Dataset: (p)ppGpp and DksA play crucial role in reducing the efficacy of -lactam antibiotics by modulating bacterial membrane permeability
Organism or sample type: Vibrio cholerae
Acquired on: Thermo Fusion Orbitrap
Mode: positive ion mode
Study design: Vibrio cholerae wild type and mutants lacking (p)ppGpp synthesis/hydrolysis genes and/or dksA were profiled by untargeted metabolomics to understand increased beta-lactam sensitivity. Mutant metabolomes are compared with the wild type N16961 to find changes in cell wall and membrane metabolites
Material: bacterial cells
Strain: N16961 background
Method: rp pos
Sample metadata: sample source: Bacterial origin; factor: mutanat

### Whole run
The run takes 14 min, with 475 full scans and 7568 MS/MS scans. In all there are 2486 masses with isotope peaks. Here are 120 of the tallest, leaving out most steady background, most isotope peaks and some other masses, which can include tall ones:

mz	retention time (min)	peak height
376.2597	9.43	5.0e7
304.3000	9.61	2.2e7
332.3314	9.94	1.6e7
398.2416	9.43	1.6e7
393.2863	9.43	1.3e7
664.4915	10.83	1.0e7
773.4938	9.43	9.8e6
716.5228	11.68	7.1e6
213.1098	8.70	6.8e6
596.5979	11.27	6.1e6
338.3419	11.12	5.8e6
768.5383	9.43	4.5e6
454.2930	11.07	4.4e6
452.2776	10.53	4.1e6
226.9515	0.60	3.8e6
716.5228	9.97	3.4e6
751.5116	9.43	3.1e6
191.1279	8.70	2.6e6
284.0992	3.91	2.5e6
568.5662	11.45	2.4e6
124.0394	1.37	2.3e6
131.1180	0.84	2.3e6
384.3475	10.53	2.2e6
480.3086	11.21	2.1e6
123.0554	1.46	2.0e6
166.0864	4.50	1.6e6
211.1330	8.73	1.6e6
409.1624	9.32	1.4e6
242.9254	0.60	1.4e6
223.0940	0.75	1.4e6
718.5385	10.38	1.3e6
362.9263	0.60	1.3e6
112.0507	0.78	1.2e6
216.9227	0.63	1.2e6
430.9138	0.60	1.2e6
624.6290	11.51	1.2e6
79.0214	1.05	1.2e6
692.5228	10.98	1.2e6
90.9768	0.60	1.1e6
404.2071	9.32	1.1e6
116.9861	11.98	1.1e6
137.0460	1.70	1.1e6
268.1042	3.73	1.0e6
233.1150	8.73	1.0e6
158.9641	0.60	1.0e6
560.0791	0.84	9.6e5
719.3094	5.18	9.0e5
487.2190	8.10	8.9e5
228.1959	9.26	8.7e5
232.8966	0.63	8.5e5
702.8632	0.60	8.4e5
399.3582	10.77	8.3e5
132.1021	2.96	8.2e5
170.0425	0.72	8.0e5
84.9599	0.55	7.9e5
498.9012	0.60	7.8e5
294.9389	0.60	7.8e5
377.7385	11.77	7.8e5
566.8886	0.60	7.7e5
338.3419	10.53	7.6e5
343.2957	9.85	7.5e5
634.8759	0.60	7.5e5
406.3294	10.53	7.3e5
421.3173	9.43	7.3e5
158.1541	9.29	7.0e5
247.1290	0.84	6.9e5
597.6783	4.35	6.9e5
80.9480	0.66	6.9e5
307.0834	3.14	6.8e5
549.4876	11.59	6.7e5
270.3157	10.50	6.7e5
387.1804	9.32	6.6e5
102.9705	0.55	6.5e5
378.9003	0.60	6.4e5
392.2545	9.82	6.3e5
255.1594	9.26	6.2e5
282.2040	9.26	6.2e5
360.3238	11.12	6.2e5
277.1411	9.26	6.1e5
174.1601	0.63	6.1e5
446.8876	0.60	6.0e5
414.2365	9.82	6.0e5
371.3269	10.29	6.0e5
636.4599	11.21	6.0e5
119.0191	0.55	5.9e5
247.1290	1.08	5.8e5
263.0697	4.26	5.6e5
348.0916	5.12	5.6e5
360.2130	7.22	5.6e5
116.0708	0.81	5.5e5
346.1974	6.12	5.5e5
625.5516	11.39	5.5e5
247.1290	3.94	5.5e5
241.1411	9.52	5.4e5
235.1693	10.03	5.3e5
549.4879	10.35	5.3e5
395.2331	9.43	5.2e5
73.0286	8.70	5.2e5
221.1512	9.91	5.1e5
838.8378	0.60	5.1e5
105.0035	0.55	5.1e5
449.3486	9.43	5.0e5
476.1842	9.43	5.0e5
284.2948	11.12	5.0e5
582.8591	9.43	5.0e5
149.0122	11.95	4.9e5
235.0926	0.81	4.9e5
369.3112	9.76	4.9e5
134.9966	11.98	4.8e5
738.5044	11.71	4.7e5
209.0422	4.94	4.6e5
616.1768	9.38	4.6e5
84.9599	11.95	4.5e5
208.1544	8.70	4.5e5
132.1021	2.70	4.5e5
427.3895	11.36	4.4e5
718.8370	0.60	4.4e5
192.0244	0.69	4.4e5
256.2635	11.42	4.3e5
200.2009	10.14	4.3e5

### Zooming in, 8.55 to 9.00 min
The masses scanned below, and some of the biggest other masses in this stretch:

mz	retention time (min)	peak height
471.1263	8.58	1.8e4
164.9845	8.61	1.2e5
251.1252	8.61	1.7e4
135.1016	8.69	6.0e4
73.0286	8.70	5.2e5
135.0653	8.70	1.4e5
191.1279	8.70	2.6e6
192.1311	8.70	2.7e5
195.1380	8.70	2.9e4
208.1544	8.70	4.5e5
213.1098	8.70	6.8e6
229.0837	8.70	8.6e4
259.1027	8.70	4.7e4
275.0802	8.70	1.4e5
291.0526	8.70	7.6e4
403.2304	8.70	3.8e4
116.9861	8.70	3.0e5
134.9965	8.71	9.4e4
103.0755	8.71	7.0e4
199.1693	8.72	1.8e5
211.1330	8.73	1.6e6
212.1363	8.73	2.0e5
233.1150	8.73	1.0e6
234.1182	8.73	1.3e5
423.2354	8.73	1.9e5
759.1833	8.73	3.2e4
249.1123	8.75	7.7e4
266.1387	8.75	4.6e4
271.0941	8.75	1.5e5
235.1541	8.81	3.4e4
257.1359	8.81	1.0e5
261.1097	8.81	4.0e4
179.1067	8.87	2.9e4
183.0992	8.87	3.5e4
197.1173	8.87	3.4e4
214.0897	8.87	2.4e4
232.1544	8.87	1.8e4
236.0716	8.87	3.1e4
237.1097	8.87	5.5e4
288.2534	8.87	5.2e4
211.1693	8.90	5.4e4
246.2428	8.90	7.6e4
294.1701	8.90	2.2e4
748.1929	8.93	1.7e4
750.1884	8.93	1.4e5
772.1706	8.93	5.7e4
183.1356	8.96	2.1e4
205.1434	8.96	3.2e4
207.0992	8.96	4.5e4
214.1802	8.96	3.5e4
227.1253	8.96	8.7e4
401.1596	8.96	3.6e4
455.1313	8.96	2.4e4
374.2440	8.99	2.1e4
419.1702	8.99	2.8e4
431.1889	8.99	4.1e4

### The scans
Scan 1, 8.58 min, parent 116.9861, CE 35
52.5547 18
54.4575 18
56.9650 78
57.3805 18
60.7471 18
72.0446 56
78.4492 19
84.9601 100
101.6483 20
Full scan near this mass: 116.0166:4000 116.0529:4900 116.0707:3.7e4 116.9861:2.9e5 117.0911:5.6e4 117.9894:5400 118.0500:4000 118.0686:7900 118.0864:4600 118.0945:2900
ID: Reads as inorganic or metal-containing ion. This scan alone may not settle the call. (p = 0.78)

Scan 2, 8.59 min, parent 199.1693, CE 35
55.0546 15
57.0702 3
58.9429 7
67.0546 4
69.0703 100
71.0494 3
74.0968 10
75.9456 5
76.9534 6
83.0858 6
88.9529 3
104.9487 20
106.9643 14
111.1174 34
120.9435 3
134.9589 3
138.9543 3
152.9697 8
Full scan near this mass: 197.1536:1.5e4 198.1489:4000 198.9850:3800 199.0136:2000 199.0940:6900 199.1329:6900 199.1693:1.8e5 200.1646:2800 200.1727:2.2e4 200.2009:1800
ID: Assigned product ions: 111.1174 C8H15+, 69.0703 C5H9+, 55.0546 C4H7+. Ion formula C12H23O2+; adduct and structure open. (p = 1.00)

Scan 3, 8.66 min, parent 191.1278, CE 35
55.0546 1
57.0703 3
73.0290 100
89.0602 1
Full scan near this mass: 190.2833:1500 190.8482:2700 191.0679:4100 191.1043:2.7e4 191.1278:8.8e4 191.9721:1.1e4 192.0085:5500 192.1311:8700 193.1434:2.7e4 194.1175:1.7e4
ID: C9H19O4+; most likely C9H18O4 as [M+H]+. No structure assigned. (p = 0.95). Likely class: Carboxylic acids and derivatives.
Structure candidates for C9H18O4 [M+H]+, most likely first: 2-(2-butoxyethoxy)ethyl formate, CCCCOCCOCCOC=O, p=0.26 | something else, p=0.74

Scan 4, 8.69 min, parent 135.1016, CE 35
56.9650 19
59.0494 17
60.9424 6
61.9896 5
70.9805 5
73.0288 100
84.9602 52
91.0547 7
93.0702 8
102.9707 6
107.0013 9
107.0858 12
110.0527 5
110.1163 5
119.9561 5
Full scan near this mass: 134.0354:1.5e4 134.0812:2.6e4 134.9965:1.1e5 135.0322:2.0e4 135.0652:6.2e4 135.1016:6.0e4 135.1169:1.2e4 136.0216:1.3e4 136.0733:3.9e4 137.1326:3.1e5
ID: Tentative composition C6H15O3+. (p = 0.56) The spectrum may be mixed.

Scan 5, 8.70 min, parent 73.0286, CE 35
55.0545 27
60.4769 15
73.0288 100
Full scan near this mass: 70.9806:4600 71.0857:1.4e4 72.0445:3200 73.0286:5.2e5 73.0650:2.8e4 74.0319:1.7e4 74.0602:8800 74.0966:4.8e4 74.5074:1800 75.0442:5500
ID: Ion formula C3H5O2+; adduct and structure open. May be an in-source fragment.

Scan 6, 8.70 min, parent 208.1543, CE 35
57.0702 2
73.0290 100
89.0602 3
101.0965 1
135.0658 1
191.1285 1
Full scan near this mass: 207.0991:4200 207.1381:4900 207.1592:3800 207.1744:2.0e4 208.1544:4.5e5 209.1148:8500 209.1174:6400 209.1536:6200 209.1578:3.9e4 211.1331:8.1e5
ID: Elutes with scan 3, and together they fit one molecule, C9H18O4, as [M+H]+ there and [M+NH4]+ here. So this ion is probably C9H22NO4+.

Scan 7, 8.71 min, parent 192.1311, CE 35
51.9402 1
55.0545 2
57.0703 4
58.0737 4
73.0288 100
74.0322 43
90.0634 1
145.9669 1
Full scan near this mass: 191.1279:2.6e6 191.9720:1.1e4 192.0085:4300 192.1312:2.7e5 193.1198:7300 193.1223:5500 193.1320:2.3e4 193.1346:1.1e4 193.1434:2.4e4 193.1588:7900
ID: C9H19O4+; most likely C9H18O4 as [M+H]+. No structure assigned. What was isolated is the M+1 isotope of that ion. (p = 0.88)

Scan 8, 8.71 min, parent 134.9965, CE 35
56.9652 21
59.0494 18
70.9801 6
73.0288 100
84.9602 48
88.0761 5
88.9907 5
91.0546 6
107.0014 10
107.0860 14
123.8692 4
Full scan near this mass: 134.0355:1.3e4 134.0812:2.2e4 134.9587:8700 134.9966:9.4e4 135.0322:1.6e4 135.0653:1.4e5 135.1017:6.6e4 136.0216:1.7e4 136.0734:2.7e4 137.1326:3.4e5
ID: Reads as metal adduct ion. This scan alone may not settle the call. (p = 0.83) The spectrum may be mixed.

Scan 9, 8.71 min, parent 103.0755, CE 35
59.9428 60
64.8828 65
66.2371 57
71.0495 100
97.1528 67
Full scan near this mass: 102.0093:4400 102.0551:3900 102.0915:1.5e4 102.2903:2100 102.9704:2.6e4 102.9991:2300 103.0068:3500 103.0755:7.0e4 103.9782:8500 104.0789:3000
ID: Neutral losses: CH4O to 71.0495. C5H11O2+; most likely C5H10O2 as [M+H]+. No structure assigned. Some main peaks are unassigned, so the spectrum may be mixed.

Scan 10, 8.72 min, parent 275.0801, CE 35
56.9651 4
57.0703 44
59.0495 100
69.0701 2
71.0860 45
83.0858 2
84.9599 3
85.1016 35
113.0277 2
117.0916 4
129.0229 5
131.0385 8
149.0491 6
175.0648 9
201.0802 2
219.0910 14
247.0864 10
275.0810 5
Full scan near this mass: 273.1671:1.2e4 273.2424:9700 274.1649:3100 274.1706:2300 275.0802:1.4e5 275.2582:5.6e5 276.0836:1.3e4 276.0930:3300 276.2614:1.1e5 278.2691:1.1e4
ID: Fragments with one fitting formula: 85.1016 C6H13+, 71.0860 C5H11+, 59.0495 C3H7O+, 57.0703 C4H9+. Formula: undetermined. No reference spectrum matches. The spectrum may be mixed.

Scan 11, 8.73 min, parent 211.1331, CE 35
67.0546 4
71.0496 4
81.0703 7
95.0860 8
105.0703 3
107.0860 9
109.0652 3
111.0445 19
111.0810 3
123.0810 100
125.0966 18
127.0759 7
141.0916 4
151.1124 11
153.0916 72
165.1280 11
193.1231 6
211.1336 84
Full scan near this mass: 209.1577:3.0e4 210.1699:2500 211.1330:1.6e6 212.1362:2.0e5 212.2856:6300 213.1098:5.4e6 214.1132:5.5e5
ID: Assigned product ions: 165.1280 C11H17O+, 153.0916 C9H13O2+, 151.1124 C10H15O+, 125.0966 C8H13O+, 123.0810 C8H11O+, 111.0445 C6H7O2+. Ion formula C12H19O3+; adduct and structure open. (p = 1.00)

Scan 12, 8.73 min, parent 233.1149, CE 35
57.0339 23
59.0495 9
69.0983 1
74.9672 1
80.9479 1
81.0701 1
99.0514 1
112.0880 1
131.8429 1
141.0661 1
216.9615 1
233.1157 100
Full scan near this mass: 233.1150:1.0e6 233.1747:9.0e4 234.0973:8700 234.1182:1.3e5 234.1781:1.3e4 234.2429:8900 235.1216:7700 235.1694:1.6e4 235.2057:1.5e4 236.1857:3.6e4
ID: C12H18NaO3+; most likely C12H18O3 as [M+Na]+. No structure assigned. Another ion of the same compound would help confirm this. (p = 0.76)

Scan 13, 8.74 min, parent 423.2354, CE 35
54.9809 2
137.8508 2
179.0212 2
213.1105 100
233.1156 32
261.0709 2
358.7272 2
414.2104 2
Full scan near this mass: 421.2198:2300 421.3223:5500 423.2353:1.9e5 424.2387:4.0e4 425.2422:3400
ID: Tentative composition C21H36NaO7+. This scan alone may not settle the call. (p = 0.76)

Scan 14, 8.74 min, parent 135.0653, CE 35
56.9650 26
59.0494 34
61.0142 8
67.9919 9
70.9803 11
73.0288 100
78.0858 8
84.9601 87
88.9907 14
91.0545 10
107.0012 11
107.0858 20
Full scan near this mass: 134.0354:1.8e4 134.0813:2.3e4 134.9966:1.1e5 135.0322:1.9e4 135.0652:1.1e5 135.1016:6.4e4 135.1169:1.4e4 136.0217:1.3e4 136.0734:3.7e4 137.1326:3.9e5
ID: Assigned ions: 73.0288 C3H5O2+, 59.0494 C3H7O+. C5H11O4+; most likely C5H10O4 as [M+H]+. No structure assigned. Some main peaks are unassigned, so the spectrum may be mixed. The spectrum may be mixed.

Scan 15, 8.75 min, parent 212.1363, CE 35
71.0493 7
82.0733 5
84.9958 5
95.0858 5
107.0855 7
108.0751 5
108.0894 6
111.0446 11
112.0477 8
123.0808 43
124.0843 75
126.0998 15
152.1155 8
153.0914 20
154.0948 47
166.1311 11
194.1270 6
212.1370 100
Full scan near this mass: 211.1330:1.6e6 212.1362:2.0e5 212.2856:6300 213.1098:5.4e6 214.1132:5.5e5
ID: Neutral losses: CH2O2 to 166.1311, C2H4O2 to 152.1155. Ion formula C12H19O3+; adduct and structure open. What was isolated is the M+1 isotope of that ion.

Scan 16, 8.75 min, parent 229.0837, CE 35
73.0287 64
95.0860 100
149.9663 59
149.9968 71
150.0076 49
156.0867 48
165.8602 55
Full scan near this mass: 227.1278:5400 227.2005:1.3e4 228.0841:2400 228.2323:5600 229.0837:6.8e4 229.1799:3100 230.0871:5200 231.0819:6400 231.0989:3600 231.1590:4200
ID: Appears at about the same time as scan 3, and the two masses fit one molecule, C9H18O4, as [M+H]+ there and [M+K]+ here. So this ion is probably C9H18KO4+.

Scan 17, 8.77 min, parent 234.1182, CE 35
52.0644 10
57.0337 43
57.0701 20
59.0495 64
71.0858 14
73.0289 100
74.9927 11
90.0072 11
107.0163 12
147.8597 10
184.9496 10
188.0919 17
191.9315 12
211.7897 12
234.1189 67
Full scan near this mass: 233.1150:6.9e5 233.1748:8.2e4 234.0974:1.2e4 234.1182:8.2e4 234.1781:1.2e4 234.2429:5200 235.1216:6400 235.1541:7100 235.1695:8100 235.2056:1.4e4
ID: Fragments with one fitting formula: 73.0289 C3H5O2+, 59.0495 C3H7O+. Formula: undetermined. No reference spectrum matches.

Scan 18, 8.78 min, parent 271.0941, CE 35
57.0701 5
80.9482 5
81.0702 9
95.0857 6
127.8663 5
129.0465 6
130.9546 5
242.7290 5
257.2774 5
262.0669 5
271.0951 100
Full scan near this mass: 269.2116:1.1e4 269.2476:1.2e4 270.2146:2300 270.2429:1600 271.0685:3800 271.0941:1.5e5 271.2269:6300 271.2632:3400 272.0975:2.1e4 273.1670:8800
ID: Tentative composition C14H16NaO4+. This scan alone may not settle the call.

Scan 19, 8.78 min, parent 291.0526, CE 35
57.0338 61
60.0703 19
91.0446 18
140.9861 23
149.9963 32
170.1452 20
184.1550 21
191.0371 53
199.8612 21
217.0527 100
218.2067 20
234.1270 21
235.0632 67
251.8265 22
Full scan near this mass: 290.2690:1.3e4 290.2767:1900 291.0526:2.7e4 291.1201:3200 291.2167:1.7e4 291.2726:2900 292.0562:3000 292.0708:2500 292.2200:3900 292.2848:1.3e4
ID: Neutral losses: C2H2O3 to 217.0527. Fragments with one fitting formula: 57.0338 C3H5O+. Formula candidates: C5H16N4O6PS+ 0.09. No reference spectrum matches. The spectrum may be mixed.

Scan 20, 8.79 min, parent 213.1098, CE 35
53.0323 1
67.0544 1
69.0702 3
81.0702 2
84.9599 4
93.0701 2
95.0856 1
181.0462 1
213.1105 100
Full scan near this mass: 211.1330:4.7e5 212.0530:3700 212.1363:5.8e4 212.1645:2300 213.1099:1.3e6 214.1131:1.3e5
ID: Comes out with scan 3, and together they fit one molecule, C9H18O4, as [M+H]+ there and [M+Na]+ here. So this ion is probably C9H18NaO4+.

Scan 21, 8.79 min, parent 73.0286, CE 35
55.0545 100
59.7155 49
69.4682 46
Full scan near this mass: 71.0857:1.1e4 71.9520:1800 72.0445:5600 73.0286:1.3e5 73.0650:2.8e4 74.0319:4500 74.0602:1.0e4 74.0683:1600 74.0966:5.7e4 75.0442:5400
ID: Ion formula C3H5O2+; adduct and structure open. May be an in-source fragment. Some main peaks are unassigned, so the spectrum may be mixed.

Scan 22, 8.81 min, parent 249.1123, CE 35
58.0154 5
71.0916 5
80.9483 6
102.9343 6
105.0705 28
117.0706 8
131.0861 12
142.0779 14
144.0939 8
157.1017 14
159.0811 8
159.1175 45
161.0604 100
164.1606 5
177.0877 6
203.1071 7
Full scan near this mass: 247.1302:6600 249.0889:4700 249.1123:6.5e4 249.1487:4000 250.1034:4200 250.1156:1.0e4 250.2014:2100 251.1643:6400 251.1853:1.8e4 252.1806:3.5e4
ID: Elutes with scan 18, and together they fit one molecule, C14H16O4, as [M+Na]+ there and [M+H]+ here. The ion is then C14H17O4+.

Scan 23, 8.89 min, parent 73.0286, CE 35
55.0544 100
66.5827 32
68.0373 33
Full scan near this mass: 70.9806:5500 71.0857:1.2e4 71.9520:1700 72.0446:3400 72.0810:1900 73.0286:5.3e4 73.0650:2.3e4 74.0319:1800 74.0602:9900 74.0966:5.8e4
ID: Ion formula C3H5O2+; adduct and structure open. May be an in-source fragment. Some main peaks are unassigned, so the spectrum may be mixed.

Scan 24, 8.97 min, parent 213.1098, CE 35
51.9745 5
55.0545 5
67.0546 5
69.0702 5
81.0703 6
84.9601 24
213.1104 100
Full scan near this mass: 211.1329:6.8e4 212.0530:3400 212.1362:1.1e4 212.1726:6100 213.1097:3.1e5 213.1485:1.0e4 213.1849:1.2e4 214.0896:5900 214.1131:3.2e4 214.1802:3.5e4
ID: This mass peaks at the same time as that of scan 3, and the two masses fit one molecule, C9H18O4, as [M+H]+ there and [M+Na]+ here. So this ion is probably C9H18NaO4+.

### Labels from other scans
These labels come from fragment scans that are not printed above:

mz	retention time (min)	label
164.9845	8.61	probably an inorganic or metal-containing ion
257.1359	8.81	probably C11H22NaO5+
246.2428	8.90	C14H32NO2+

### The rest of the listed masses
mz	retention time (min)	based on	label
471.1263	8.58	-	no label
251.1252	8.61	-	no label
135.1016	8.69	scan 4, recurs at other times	tentatively C6H15O3+ (the spectrum may be mixed) (perhaps background, or a peak's tail)
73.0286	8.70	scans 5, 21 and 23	probably C3H5O2+
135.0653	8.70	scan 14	probably C5H10O4 [M+H]+ (the spectrum may be mixed)
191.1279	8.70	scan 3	probably C9H18O4 [M+H]+
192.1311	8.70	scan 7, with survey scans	probably an isotope peak of 191.1279
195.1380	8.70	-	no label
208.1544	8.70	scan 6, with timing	probably [M+NH4]+ of the molecule that gives 191.1279 (C9H18O4)
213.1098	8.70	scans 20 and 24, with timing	probably [M+Na]+ of the molecule that gives 191.1279 (C9H18O4)
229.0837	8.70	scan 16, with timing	probably [M+K]+ of the molecule that gives 191.1279 (C9H18O4)
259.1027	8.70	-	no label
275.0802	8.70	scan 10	no label
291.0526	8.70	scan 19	no label
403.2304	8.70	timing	probably [2M+Na]+ of the molecule that gives 191.1279 (C9H18O4)
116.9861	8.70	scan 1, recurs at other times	probably an inorganic or metal-containing ion (perhaps background, or a peak's tail)
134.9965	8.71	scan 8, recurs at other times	probably a metal adduct ion (perhaps background, or a peak's tail)
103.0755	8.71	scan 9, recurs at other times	probably C5H10O2 [M+H]+ (the spectrum may be mixed) (perhaps background, or a peak's tail)
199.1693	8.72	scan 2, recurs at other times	C12H23O2+ (perhaps background, or a peak's tail)
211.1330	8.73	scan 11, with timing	probably [M+H]+ of the molecule that gives 233.1150 (C12H18O3)
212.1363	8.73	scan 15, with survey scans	probably an isotope peak of 211.1330
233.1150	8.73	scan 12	probably C12H18O3 [M+Na]+
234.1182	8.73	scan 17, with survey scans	probably an isotope peak of 233.1150
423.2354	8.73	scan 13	tentatively C21H36NaO7+
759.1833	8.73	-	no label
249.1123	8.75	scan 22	probably C14H16O4 [M+H]+
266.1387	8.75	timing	probably [M+NH4]+ of the molecule that gives 249.1123 (C14H16O4)
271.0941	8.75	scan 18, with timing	probably [M+Na]+ of the molecule that gives 249.1123 (C14H16O4)
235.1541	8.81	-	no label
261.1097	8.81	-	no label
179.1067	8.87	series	likely an ethoxylated polymer, one of a series with steps of C2H4O
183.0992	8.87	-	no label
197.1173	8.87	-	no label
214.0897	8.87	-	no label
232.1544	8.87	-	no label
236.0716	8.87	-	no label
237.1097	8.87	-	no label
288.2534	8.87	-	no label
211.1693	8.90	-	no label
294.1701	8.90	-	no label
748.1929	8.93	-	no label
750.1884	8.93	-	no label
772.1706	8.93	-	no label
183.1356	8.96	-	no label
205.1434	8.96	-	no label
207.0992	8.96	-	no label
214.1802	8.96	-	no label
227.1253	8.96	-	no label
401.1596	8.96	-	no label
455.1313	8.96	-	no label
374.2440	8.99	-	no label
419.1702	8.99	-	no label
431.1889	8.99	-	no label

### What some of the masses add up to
- At 8.70 min, 5 masses probably come from one molecule, C9H18O4: 191.1279 [M+H]+, 213.1098 [M+Na]+, 208.1544 [M+NH4]+, 229.0837 [M+K]+ and 403.2304 [2M+Na]+.
- At 8.73 min, 2 masses probably come from one molecule, C12H18O3: 233.1150 [M+Na]+ and 211.1330 [M+H]+.
- At 8.75 min, 3 masses probably come from one molecule, C14H16O4: 249.1123 [M+H]+, 271.0941 [M+Na]+ and 266.1387 [M+NH4]+.